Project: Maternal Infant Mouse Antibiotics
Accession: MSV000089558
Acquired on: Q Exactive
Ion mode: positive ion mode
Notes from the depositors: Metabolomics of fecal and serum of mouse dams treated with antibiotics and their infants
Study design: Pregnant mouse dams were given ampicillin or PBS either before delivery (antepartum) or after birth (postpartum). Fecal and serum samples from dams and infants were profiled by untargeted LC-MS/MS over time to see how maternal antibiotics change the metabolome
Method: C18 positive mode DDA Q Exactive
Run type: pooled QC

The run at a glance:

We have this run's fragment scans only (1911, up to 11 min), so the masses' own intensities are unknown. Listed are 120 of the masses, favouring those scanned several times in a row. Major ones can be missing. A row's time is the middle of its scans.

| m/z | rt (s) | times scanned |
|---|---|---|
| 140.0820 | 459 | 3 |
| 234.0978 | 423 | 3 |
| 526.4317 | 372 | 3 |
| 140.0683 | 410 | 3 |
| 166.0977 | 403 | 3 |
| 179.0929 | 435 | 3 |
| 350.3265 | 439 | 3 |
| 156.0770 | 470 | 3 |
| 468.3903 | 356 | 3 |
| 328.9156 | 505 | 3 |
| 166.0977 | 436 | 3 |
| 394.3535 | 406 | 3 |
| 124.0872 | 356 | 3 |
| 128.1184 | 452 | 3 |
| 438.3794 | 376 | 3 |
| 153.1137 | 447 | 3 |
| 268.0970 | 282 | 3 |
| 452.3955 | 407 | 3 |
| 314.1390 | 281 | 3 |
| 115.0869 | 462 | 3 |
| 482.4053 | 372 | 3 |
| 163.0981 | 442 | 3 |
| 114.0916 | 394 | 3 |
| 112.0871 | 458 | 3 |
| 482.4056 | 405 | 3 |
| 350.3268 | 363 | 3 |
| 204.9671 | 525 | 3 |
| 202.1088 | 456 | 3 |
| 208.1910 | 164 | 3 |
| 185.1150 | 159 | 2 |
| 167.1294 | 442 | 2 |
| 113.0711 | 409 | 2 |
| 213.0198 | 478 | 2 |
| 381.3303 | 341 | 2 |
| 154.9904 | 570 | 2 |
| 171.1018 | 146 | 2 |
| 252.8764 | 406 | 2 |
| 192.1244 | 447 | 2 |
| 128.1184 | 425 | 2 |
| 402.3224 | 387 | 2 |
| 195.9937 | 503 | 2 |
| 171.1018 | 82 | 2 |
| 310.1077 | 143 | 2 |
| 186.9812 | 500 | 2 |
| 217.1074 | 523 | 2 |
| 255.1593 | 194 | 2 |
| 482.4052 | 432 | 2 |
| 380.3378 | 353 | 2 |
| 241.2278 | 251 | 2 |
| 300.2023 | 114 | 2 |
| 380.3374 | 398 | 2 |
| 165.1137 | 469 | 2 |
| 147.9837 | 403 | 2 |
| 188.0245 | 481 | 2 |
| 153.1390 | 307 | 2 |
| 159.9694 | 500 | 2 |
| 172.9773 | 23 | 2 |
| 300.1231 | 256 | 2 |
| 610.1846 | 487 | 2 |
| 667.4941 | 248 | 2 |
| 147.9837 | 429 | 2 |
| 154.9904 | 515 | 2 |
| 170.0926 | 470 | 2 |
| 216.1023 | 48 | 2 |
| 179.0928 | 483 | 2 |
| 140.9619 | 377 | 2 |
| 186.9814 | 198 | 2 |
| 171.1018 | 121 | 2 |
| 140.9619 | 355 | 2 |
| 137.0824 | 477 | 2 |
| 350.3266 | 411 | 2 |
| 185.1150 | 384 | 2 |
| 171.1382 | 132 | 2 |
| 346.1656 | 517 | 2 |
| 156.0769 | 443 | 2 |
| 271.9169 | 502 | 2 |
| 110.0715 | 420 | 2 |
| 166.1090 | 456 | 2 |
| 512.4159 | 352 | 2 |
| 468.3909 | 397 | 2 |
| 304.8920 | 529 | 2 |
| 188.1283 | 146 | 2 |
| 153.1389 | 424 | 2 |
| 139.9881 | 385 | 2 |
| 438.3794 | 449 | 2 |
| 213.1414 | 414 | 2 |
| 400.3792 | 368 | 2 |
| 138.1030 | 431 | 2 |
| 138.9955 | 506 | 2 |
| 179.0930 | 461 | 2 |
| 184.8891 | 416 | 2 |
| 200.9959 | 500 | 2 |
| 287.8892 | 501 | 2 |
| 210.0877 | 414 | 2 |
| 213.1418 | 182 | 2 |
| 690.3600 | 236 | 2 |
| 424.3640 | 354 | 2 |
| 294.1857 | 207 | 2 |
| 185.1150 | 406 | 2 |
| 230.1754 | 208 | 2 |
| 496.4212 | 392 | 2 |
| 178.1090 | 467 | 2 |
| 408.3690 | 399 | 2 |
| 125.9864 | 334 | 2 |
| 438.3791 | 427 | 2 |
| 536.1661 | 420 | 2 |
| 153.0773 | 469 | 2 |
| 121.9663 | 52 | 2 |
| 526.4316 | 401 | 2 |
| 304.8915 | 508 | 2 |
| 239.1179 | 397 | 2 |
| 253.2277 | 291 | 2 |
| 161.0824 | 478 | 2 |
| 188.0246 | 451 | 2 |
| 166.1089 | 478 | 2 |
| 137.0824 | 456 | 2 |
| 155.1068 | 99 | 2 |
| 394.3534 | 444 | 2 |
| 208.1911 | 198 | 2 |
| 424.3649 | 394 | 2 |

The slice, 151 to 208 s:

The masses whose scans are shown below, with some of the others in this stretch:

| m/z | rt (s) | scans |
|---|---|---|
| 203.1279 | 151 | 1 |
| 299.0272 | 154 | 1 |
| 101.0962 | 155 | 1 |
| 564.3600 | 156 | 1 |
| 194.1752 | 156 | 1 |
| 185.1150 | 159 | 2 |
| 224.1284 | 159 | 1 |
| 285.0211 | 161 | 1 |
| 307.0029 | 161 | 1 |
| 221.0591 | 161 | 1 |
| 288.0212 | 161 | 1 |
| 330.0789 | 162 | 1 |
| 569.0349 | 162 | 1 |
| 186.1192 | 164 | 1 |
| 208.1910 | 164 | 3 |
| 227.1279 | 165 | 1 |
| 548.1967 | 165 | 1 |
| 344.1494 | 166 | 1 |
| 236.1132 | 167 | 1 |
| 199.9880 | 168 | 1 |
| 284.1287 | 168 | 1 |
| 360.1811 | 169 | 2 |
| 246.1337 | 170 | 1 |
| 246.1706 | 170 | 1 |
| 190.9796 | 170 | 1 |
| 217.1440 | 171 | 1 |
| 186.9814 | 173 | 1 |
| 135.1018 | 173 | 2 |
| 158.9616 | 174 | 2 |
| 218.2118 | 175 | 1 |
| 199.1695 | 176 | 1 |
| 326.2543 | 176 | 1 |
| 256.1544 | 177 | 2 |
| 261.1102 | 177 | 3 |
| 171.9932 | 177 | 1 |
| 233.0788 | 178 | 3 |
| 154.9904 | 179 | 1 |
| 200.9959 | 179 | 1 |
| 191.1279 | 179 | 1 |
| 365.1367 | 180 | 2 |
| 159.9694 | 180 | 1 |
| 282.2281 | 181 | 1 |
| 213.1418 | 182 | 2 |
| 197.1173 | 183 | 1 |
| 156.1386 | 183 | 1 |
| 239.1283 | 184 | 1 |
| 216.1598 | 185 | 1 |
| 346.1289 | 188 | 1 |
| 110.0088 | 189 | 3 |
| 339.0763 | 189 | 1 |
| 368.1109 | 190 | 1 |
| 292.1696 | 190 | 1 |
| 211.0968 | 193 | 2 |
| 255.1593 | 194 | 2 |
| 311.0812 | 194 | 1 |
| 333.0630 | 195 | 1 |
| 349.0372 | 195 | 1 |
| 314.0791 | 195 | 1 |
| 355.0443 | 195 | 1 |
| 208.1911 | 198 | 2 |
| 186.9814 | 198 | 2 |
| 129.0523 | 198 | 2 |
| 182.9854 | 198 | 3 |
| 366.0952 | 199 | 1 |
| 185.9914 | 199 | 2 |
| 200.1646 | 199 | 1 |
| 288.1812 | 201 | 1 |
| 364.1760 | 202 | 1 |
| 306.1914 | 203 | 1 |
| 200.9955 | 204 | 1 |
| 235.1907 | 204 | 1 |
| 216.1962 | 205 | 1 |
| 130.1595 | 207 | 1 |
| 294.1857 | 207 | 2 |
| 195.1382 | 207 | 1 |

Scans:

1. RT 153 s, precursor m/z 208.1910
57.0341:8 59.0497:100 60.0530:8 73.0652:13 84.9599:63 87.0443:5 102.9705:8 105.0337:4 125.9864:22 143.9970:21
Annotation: Ion C10H26NO3+, likely [M+NH4]+ of C10H22O3; structure open.
Ranked candidates for C10H22O3 [M+NH4]+:
- 13% 1-(1-butoxypropan-2-yloxy)propan-2-ol, CCCCOCC(C)OCC(C)O
- 13% CCCCOCCCOCCOC (in silico)
- 74% something else
Assigned peaks:
- 87.0443 = C4H7O2+
- 73.0652 = C4H9O+
- 59.0497 = C3H7O+
- 57.0341 = C3H5O+

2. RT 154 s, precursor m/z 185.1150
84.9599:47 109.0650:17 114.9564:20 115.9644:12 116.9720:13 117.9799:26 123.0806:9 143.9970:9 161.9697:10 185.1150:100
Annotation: Reads as inorganic or metal-containing ion. A better scan would help confirm this.

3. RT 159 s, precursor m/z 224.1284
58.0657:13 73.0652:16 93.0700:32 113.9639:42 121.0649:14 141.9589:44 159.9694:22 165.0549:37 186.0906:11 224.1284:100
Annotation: Composition C12H18NO3+; not identified further.

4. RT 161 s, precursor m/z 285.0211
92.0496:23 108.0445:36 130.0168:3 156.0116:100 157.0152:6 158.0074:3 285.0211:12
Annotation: C10H9ClN4O2S, seen as [M+H]+. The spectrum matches Sulfachloropyridazine, n1nc(NS(=O)(=O)c2ccc(N)cc2)ccc1Cl (MSI level 2). Alternative with the same formula: Sulfaclozine (Nc1ccc(S(=O)(=O)Nc2cncc(Cl)n2)cc1).
Assigned peaks:
- 285.0211 = C10H10ClN4O2S+ precursor
- 156.0116 = C6H6NO2S+
- 130.0168 = C4H5ClN3+
- 108.0445 = C6H6NO+
- 92.0496 = C6H6N+

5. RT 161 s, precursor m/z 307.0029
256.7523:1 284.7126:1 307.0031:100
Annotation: Comes out with scan 4, and together they fit one molecule, C10H9ClN4O2S, as [M+H]+ there and [M+Na]+ here. That would make the ion C10H9ClN4NaO2S+.

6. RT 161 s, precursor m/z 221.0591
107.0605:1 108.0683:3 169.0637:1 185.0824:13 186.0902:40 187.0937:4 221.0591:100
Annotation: Ion C10H10ClN4+, likely [M+H]+ of C10H9ClN4; structure open.
Ranked candidates for C10H9ClN4 [M+H]+:
- 29% 4-N-(6-chloropyridazin-3-yl)benzene-1,4-diamine, Nc1ccc(Nc2ccc(Cl)nn2)cc1
- 4% 4-N-(5-chloropyrimidin-2-yl)benzene-1,4-diamine, Nc1ccc(Nc2ncc(Cl)cn2)cc1
- 3% Nc1ccc(Nc2nccc(Cl)n2)cc1 (in silico)
- 64% something else
Assigned peaks:
- 221.0591 = C10H10ClN4+ precursor
- 186.0902 = C10H10N4+•
- 185.0824 = C10H9N4+ (loss of HCl)

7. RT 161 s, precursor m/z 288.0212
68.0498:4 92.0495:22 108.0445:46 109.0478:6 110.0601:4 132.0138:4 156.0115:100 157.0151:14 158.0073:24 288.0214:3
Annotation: Tentatively Cc1onc(NS(=O)(=O)c2ccc(N)cc2)c1Cl (C10H10ClN3O3S, [M+H]+).
Ranked candidates for C10H10ClN3O3S [M+H]+:
- 67% Cc1onc(NS(=O)(=O)c2ccc(N)cc2)c1Cl
- 33% something else
Assigned peaks:
- 288.0214 = C10H11ClN3O3S+ precursor
- 156.0115 = C6H6NO2S+
- 108.0445 = C6H6NO+
- 92.0495 = C6H6N+
- 68.0498 = C4H6N+

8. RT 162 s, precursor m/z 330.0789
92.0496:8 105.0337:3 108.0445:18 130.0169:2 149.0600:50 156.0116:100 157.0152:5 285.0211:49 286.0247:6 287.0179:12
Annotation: Losses from the precursor: C2H7N to 285.0211. By mass alone: 108.0445 C6H6NO+, 92.0496 C6H6N+. Ranked ion formulas (unconfirmed): C9H20N3O6S2+ 0.10.

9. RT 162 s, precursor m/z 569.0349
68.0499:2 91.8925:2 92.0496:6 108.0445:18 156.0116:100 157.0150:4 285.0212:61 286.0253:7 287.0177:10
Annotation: Comes out with scan 4, and the two masses fit one molecule, C10H9ClN4O2S, as [M+H]+ there and [2M+H]+ here. The ion is then C20H19Cl2N8O4S2+.
Assigned peaks:
- 108.0445 = C6H6NO+
- 92.0496 = C6H6N+

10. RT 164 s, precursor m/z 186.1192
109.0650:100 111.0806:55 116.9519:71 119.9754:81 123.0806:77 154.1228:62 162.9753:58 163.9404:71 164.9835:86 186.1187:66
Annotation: Unknown.

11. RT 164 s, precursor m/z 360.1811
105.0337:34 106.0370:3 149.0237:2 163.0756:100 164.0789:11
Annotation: Tentatively Di(propylene glycol) dibenzoate, CC(COCC(C)OC(=O)c1ccccc1)OC(=O)c1ccccc1 (C20H22O5, [M+NH4]+). Likely class: Benzene and substituted derivatives.
Ranked candidates for C20H22O5 [M+NH4]+:
- 63% Di(propylene glycol) dibenzoate, CC(COCC(C)OC(=O)c1ccccc1)OC(=O)c1ccccc1
- 14% 2-(2-benzoyloxypropoxy)propyl benzoate, CC(COC(=O)c1ccccc1)OCC(C)OC(=O)c1ccccc1
- 6% 2-(1-benzoyloxypropan-2-yloxy)propyl benzoate, CC(COC(=O)c1ccccc1)OC(C)COC(=O)c1ccccc1
- 4% 3-(3-benzoyloxypropoxy)propyl benzoate, O=C(OCCCOCCCOC(=O)c1ccccc1)c1ccccc1
- 13% something else
Assigned peaks:
- 163.0756 = C10H11O2+
- 105.0337 = C7H5O+

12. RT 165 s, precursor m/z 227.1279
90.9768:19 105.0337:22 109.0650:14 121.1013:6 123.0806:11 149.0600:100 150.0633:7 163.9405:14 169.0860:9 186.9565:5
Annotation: Ion C12H19O4+, likely [M+H]+ of C12H18O4; structure open.
Assigned peaks:
- 169.0860 = C9H13O3+ (loss of C3H6O)
- 149.0600 = C9H9O2+
- 123.0806 = C8H11O+
- 121.1013 = C9H13+
- 109.0650 = C7H9O+
- 105.0337 = C7H5O+

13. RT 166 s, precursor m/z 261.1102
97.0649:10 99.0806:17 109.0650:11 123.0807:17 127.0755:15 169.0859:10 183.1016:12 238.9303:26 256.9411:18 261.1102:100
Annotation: Ion C13H18NaO4+, likely [M+Na]+ of C13H18O4; structure open. Likely class: Benzene and substituted derivatives. Another ion of the same compound would help confirm this.
Assigned peaks:
- 261.1102 = C13H18NaO4+ precursor
- 183.1016 = C10H15O3+ (loss of C3H3NaO)
- 169.0859 = C9H13O3+ (loss of C4H5NaO)
- 127.0755 = C7H11O2+
- 123.0807 = C8H11O+
- 109.0650 = C7H9O+
- 99.0806 = C6H11O+
- 97.0649 = C6H9O+

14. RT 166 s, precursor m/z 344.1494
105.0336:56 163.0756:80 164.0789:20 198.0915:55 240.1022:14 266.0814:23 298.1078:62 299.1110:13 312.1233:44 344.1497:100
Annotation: Ion C19H22NO5+, likely [M+H]+ of C19H21NO5; structure open.
Assigned peaks:
- 344.1497 = C19H22NO5+ precursor
- 312.1233 = C18H18NO4+ (loss of CH4O)
- 298.1078 = C17H16NO4+ (loss of C2H6O)
- 266.0814 = C16H12NO3+
- 240.1022 = C15H14NO2+
- 198.0915 = C13H12NO+
- 163.0756 = C10H11O2+
- 105.0336 = C7H5O+

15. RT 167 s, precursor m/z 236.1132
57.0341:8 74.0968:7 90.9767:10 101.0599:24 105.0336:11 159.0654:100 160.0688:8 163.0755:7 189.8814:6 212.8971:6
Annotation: [M+NH4]+ of C9H14O6; a weak lead is triacetin, CC(=O)OCC(COC(C)=O)OC(C)=O or something close to it.
Ranked candidates for C9H14O6 [M+NH4]+:
- 42% triacetin, CC(=O)OCC(COC(C)=O)OC(C)=O
- 58% something else
Assigned peaks:
- 159.0654 = C7H11O4+ (loss of C2H7NO2)
- 105.0336 = C7H5O+
- 101.0599 = C5H9O2+
- 57.0341 = C3H5O+

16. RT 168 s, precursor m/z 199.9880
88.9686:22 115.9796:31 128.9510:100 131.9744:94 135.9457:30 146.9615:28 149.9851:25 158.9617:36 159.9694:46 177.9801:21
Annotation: Reads as inorganic or metal-containing ion.

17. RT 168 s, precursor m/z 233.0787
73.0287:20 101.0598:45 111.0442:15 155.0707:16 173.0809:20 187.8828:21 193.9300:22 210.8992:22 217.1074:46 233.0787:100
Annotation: Composition C11H14NaO4+; not identified further. Another ion of the same compound would help confirm this.

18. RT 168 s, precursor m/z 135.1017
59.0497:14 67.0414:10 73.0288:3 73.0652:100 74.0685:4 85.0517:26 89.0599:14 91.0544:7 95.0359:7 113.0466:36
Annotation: Ion C6H15O3+, likely [M+H]+ of C6H14O3; structure open. Likely class: Organooxygen compounds.
Assigned peaks:
- 89.0599 = C4H9O2+ (loss of C2H6O)
- 73.0652 = C4H9O+ (loss of C2H6O2)
- 59.0497 = C3H7O+ (loss of C3H8O2)

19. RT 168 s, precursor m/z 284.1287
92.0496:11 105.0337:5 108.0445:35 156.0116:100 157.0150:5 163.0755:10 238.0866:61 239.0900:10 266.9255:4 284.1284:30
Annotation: Ion C17H18NO3+, likely [M+H]+ of C17H17NO3; structure open.

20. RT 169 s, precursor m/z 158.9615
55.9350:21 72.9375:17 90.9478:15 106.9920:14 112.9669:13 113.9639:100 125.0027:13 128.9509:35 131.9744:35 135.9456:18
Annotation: Reads as salt cluster ion.

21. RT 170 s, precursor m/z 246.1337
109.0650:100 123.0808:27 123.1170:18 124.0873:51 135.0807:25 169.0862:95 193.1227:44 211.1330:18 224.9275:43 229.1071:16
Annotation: Ion C11H20NO5+, likely [M+NH4]+ of C11H16O5; structure open.
Assigned peaks:
- 229.1071 = C11H17O5+ (loss of NH3)
- 169.0862 = C9H13O3+ (loss of C2H7NO2)
- 135.0807 = C9H11O+
- 123.1170 = C9H15+
- 123.0808 = C8H11O+
- 109.0650 = C7H9O+

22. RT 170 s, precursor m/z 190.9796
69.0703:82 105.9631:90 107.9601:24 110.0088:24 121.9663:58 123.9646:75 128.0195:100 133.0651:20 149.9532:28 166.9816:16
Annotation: Reads as inorganic or metal-containing ion.

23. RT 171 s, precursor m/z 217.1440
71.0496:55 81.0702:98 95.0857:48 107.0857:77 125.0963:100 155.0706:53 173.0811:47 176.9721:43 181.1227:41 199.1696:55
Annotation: Ion C11H21O4+, likely [M+H]+ of C11H20O4; structure open.
Assigned peaks:
- 181.1227 = C11H17O2+ (loss of 2 H2O)
- 173.0811 = C8H13O4+ (loss of C3H8)
- 155.0706 = C8H11O3+
- 125.0963 = C8H13O+ (loss of C3H8O3)
- 107.0857 = C8H11+
- 95.0857 = C7H11+
- 81.0702 = C6H9+
- 71.0496 = C4H7O+

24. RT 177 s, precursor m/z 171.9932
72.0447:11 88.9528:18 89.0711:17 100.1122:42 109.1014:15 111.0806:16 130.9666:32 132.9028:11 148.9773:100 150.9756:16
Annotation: Likely iron adduct ion: FeC4H8N2O2+. A better scan would help confirm this.

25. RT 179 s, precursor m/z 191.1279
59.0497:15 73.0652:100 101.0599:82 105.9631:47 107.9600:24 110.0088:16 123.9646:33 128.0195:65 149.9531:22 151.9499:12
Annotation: Ion C9H19O4+, likely [M+H]+ of C9H18O4; structure open. Much of the strong signal is not assigned to this ion.

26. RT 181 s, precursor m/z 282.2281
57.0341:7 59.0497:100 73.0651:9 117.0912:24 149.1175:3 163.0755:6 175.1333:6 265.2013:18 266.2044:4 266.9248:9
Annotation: Ion C13H32NO5+, likely [M+NH4]+ of C13H28O5; structure open. Likely class: Organooxygen compounds.
Ranked candidates for C13H28O5 [M+NH4]+:
- 10% 3-[3-[3-(3-methoxypropoxy)propoxy]propoxy]propan-1-ol, COCCCOCCCOCCCOCCCO
- 6% COCC(C)OCC(C)OCC(C)OCC(C)O
- 84% something else
Assigned peaks:
- 265.2013 = C13H29O5+ (loss of NH3)
- 117.0912 = C6H13O2+
- 73.0651 = C4H9O+
- 59.0497 = C3H7O+
- 57.0341 = C3H5O+

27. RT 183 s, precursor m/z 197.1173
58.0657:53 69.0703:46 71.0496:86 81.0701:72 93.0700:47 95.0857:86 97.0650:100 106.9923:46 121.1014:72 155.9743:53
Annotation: Ion C11H17O3+, likely [M+H]+ of C11H16O3; structure open.
Assigned peaks:
- 121.1014 = C9H13+ (loss of C2H4O3)
- 97.0650 = C6H9O+
- 95.0857 = C7H11+
- 93.0700 = C7H9+
- 81.0701 = C6H9+
- 71.0496 = C4H7O+
- 69.0703 = C5H9+

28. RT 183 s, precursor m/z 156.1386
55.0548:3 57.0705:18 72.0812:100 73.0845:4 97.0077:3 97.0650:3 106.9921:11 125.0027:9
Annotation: Ion C9H18NO+, likely [M+H]+ of C9H17NO; structure open.
Assigned peaks:
- 72.0812 = C4H10N+ (loss of C5H8O)
- 57.0705 = C4H9+ (loss of C5H9NO)

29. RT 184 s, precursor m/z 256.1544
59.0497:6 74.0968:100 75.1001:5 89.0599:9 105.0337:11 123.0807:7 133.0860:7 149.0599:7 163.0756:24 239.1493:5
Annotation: Best ion formula, uncertain: C13H22NO4+. Another ion of the same compound would help confirm this.
Assigned peaks:
- 163.0756 = C10H11O2+
- 133.0860 = C6H13O3+
- 123.0807 = C8H11O+
- 105.0337 = C7H5O+
- 89.0599 = C4H9O2+
- 59.0497 = C3H7O+

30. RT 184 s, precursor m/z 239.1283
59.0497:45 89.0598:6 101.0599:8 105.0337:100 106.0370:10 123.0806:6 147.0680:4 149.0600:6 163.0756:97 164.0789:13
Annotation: Ion C13H19O4+, likely [M+H]+ of C13H18O4; structure open.
Ranked candidates for C13H18O4 [M+H]+:
- 14% 2-[2-(2-methoxyethoxy)ethoxy]-1-phenylethanone, COCCOCCOCC(=O)c1ccccc1
- 9% 1-(2-hydroxypropoxy)propan-2-yl benzoate, CC(O)COCC(C)OC(=O)c1ccccc1
- 77% something else
Assigned peaks:
- 163.0756 = C10H11O2+ (loss of C3H8O2)
- 149.0600 = C9H9O2+ (loss of C4H10O2)
- 123.0806 = C8H11O+
- 105.0337 = C7H5O+
- 101.0599 = C5H9O2+
- 89.0598 = C4H9O2+
- 59.0497 = C3H7O+

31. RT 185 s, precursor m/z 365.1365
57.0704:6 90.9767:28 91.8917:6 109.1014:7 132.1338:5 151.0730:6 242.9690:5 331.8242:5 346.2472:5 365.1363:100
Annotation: Composition C20H22NaO5+; not identified further. Another ion of the same compound would help confirm this.

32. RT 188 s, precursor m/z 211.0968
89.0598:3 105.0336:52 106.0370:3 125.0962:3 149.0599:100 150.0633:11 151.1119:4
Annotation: Ion C11H15O4+, likely [M+H]+ of C11H14O4; structure open. Likely class: Benzene and substituted derivatives.
Ranked candidates for C11H14O4 [M+H]+:
- 57% 2-(2-Hydroxyethoxy)ethyl benzoate, O=C(OCCOCCO)c1ccccc1
- 43% something else
Assigned peaks:
- 149.0599 = C9H9O2+ (loss of C2H6O2)
- 105.0336 = C7H5O+

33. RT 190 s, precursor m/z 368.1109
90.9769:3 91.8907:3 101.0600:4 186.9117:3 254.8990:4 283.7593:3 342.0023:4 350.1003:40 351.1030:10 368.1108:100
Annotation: Ion C18H19NNaO6+, likely [M+Na]+ of C18H19NO6; structure open. Another ion of the same compound would help confirm this.
Assigned peaks:
- 368.1108 = C18H19NNaO6+ precursor
- 350.1003 = C18H17NNaO5+ (loss of H2O)
- 101.0600 = C5H9O2+

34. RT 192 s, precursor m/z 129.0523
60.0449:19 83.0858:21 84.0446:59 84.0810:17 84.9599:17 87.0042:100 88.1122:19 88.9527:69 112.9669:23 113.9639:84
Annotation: Losses from the precursor: C3H6 to 87.0042. By mass alone: 84.0446 C4H6NO+, 60.0449 C2H6NO+.

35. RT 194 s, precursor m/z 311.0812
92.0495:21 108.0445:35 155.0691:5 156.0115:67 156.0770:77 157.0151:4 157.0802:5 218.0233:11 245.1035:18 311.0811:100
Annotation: Level 2: Sulfadimethoxine | C12H14N4O4S | [M+H]+ | COc1cc(NS(=O)(=O)c2ccc(N)cc2)nc(OC)n1 The isomer Sulfadoxine (COc1ncnc(NS(=O)(=O)c2ccc(N)cc2)c1OC) fits about as well.
Assigned peaks:
- 311.0811 = C12H15N4O4S+ precursor
- 245.1035 = C12H13N4O2+ (loss of H2O2S)
- 218.0233 = C6H8N3O4S+ (loss of C6H7N)
- 156.0770 = C6H10N3O2+
- 156.0115 = C6H6NO2S+
- 108.0445 = C6H6NO+
- 92.0495 = C6H6N+

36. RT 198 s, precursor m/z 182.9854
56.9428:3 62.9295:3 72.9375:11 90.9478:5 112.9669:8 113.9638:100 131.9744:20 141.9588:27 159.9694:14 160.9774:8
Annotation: Reads as inorganic or metal-containing ion.

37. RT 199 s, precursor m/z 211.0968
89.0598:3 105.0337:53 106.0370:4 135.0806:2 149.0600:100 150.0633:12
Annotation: Ion C11H15O4+, likely [M+H]+ of C11H14O4; structure open.
Ranked candidates for C11H14O4 [M+H]+:
- 57% 2-(2-Hydroxyethoxy)ethyl benzoate, O=C(OCCOCCO)c1ccccc1
- 43% something else
Assigned peaks:
- 149.0600 = C9H9O2+ (loss of C2H6O2)
- 105.0337 = C7H5O+

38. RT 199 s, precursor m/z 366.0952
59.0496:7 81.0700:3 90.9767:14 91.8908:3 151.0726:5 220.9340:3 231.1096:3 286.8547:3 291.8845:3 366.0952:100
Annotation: Best ion formula, uncertain: C18H17NNaO6+. Another ion of the same compound would help confirm this.

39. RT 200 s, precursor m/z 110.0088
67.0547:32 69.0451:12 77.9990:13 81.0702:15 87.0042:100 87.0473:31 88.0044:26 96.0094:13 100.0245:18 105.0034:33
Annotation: Likely magnesium adduct ion: MgC3H4NO2+. A better scan would help confirm this.

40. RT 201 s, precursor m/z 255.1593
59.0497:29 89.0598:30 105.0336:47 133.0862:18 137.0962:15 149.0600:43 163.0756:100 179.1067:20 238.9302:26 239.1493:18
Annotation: Best ion formula, uncertain: C14H23O4+. Much of the strong signal is not assigned to this ion.

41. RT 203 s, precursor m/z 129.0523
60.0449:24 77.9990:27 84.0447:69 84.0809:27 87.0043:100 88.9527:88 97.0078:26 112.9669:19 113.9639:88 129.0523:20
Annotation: Losses from the precursor: C3H6 to 87.0043. By mass alone: 84.0447 C4H6NO+, 60.0449 C2H6NO+.

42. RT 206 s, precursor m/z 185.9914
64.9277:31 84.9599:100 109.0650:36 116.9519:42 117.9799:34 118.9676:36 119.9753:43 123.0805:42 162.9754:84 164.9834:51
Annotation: Reads as inorganic or metal-containing ion.

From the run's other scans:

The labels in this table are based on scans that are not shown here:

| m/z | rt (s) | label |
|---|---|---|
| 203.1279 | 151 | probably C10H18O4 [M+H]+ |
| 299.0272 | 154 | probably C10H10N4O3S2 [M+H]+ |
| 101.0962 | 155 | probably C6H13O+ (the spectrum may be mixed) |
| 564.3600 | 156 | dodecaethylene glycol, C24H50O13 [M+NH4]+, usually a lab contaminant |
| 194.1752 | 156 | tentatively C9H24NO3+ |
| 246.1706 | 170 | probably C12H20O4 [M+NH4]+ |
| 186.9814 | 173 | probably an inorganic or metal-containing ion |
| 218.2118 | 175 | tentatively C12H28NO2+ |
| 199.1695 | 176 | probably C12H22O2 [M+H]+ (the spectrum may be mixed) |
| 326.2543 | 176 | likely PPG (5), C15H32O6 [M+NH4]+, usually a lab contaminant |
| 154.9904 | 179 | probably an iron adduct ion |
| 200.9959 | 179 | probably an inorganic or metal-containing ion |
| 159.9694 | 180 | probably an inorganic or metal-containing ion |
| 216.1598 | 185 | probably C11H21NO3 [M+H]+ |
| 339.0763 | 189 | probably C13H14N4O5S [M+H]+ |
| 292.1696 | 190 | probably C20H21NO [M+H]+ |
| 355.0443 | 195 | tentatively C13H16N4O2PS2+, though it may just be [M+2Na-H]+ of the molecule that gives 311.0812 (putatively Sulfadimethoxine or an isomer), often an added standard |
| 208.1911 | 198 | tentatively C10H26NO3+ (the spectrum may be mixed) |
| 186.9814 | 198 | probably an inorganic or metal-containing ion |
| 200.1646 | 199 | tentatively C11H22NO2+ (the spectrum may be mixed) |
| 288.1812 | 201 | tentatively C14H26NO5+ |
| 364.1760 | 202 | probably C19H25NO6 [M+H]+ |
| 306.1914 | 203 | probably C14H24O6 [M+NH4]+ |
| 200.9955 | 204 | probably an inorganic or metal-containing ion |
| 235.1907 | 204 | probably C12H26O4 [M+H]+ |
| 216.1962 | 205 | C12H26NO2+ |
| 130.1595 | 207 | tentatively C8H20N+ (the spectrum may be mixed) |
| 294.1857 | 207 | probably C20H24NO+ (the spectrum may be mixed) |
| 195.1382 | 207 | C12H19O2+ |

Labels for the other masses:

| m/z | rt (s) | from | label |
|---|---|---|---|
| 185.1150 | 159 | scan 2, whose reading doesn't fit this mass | unknown |
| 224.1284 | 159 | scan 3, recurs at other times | probably C12H18NO3+ (perhaps background, or a peak's tail) |
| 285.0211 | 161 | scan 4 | putatively Sulfachloropyridazine or an isomer, C10H9ClN4O2S [M+H]+, often an added standard |
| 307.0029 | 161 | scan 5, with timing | probably [M+Na]+ of the molecule that gives 285.0211 (putatively Sulfachloropyridazine or an isomer), often an added standard |
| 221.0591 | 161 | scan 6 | probably C10H9ClN4 [M+H]+ |
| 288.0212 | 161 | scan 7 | tentatively Cc1onc(NS(=O)(=O)c2ccc(N)cc2)c1Cl, C10H10ClN3O3S [M+H]+, often an added standard |
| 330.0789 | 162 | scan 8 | unknown |
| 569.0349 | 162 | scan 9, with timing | probably [2M+H]+ of the molecule that gives 285.0211 (putatively Sulfachloropyridazine or an isomer), often an added standard |
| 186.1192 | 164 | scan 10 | unknown |
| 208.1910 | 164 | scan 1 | probably C10H22O3 [M+NH4]+ |
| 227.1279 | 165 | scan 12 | probably C12H18O4 [M+H]+ |
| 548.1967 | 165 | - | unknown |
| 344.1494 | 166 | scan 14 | probably C19H21NO5 [M+H]+ |
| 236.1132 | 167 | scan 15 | tentatively triacetin or an isomer, C9H14O6 [M+NH4]+ |
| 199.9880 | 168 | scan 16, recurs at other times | probably an inorganic or metal-containing ion (perhaps background, or a peak's tail) |
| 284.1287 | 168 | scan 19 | probably C17H17NO3 [M+H]+ |
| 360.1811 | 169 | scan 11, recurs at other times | tentatively Di(propylene glycol) dibenzoate, C20H22O5 [M+NH4]+, usually a lab contaminant (perhaps background, or a peak's tail) |
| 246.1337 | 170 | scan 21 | probably C11H16O5 [M+NH4]+ |
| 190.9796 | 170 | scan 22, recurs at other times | probably an inorganic or metal-containing ion (perhaps background, or a peak's tail) |
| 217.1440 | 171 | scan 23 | probably C11H20O4 [M+H]+ |
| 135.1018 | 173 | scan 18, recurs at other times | probably C6H14O3 [M+H]+ (perhaps background, or a peak's tail) |
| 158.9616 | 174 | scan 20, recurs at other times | probably a salt cluster ion (perhaps background, or a peak's tail) |
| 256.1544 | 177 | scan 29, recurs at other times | tentatively C13H22NO4+ (perhaps background, or a peak's tail) |
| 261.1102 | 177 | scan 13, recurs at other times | probably C13H18O4 [M+Na]+ (perhaps background, or a peak's tail) |
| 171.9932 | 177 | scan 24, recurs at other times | probably an iron adduct ion (perhaps background, or a peak's tail) |
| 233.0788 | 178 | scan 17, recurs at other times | probably C11H14NaO4+ (perhaps background, or a peak's tail) |
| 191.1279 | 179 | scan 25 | probably C9H18O4 [M+H]+ (the spectrum may be mixed) |
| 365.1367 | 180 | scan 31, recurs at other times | probably C20H22NaO5+ (perhaps background, or a peak's tail) |
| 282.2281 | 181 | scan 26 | probably C13H28O5 [M+NH4]+ |
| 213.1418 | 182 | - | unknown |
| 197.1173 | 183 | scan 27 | probably C11H16O3 [M+H]+ |
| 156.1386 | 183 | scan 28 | probably C9H17NO [M+H]+ |
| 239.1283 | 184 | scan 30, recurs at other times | probably C13H18O4 [M+H]+ (perhaps background, or a peak's tail) |
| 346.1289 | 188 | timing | probably [M+H]+ of the molecule that gives 368.1109 (C18H19NO6) |
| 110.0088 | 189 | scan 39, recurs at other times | probably a magnesium adduct ion (perhaps background, or a peak's tail) |
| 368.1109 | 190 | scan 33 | probably C18H19NO6 [M+Na]+ |
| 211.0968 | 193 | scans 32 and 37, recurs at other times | probably C11H14O4 [M+H]+ (perhaps background, or a peak's tail) |
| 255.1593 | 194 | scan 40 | tentatively C14H23O4+ (the spectrum may be mixed) |
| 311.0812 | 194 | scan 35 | putatively Sulfadimethoxine or an isomer, C12H14N4O4S [M+H]+, often an added standard |
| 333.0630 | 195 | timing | probably [M+Na]+ of the molecule that gives 311.0812 (putatively Sulfadimethoxine or an isomer), often an added standard |
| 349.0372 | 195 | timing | probably [M+K]+ of the molecule that gives 311.0812 (putatively Sulfadimethoxine or an isomer), often an added standard |
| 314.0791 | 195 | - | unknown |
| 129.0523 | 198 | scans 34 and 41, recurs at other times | unknown (perhaps background, or a peak's tail) |
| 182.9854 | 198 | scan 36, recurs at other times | probably an inorganic or metal-containing ion (perhaps background, or a peak's tail) |
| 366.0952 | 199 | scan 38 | tentatively C18H17NNaO6+ |
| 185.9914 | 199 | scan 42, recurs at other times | probably an inorganic or metal-containing ion (perhaps background, or a peak's tail) |

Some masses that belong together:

- At 161 s, 3 masses probably come from one molecule, putatively Sulfachloropyridazine or an isomer (C10H9ClN4O2S), often an added standard: 285.0211 [M+H]+, 307.0029 [M+Na]+ and 569.0349 [2M+H]+.
- At 190 s, 2 masses probably come from one molecule, C18H19NO6: 368.1109 [M+Na]+ and 346.1289 [M+H]+.
- At 194 s, 3 masses probably come from one molecule, putatively Sulfadimethoxine or an isomer (C12H14N4O4S), often an added standard: 311.0812 [M+H]+, 333.0630 [M+Na]+ and 349.0372 [M+K]+.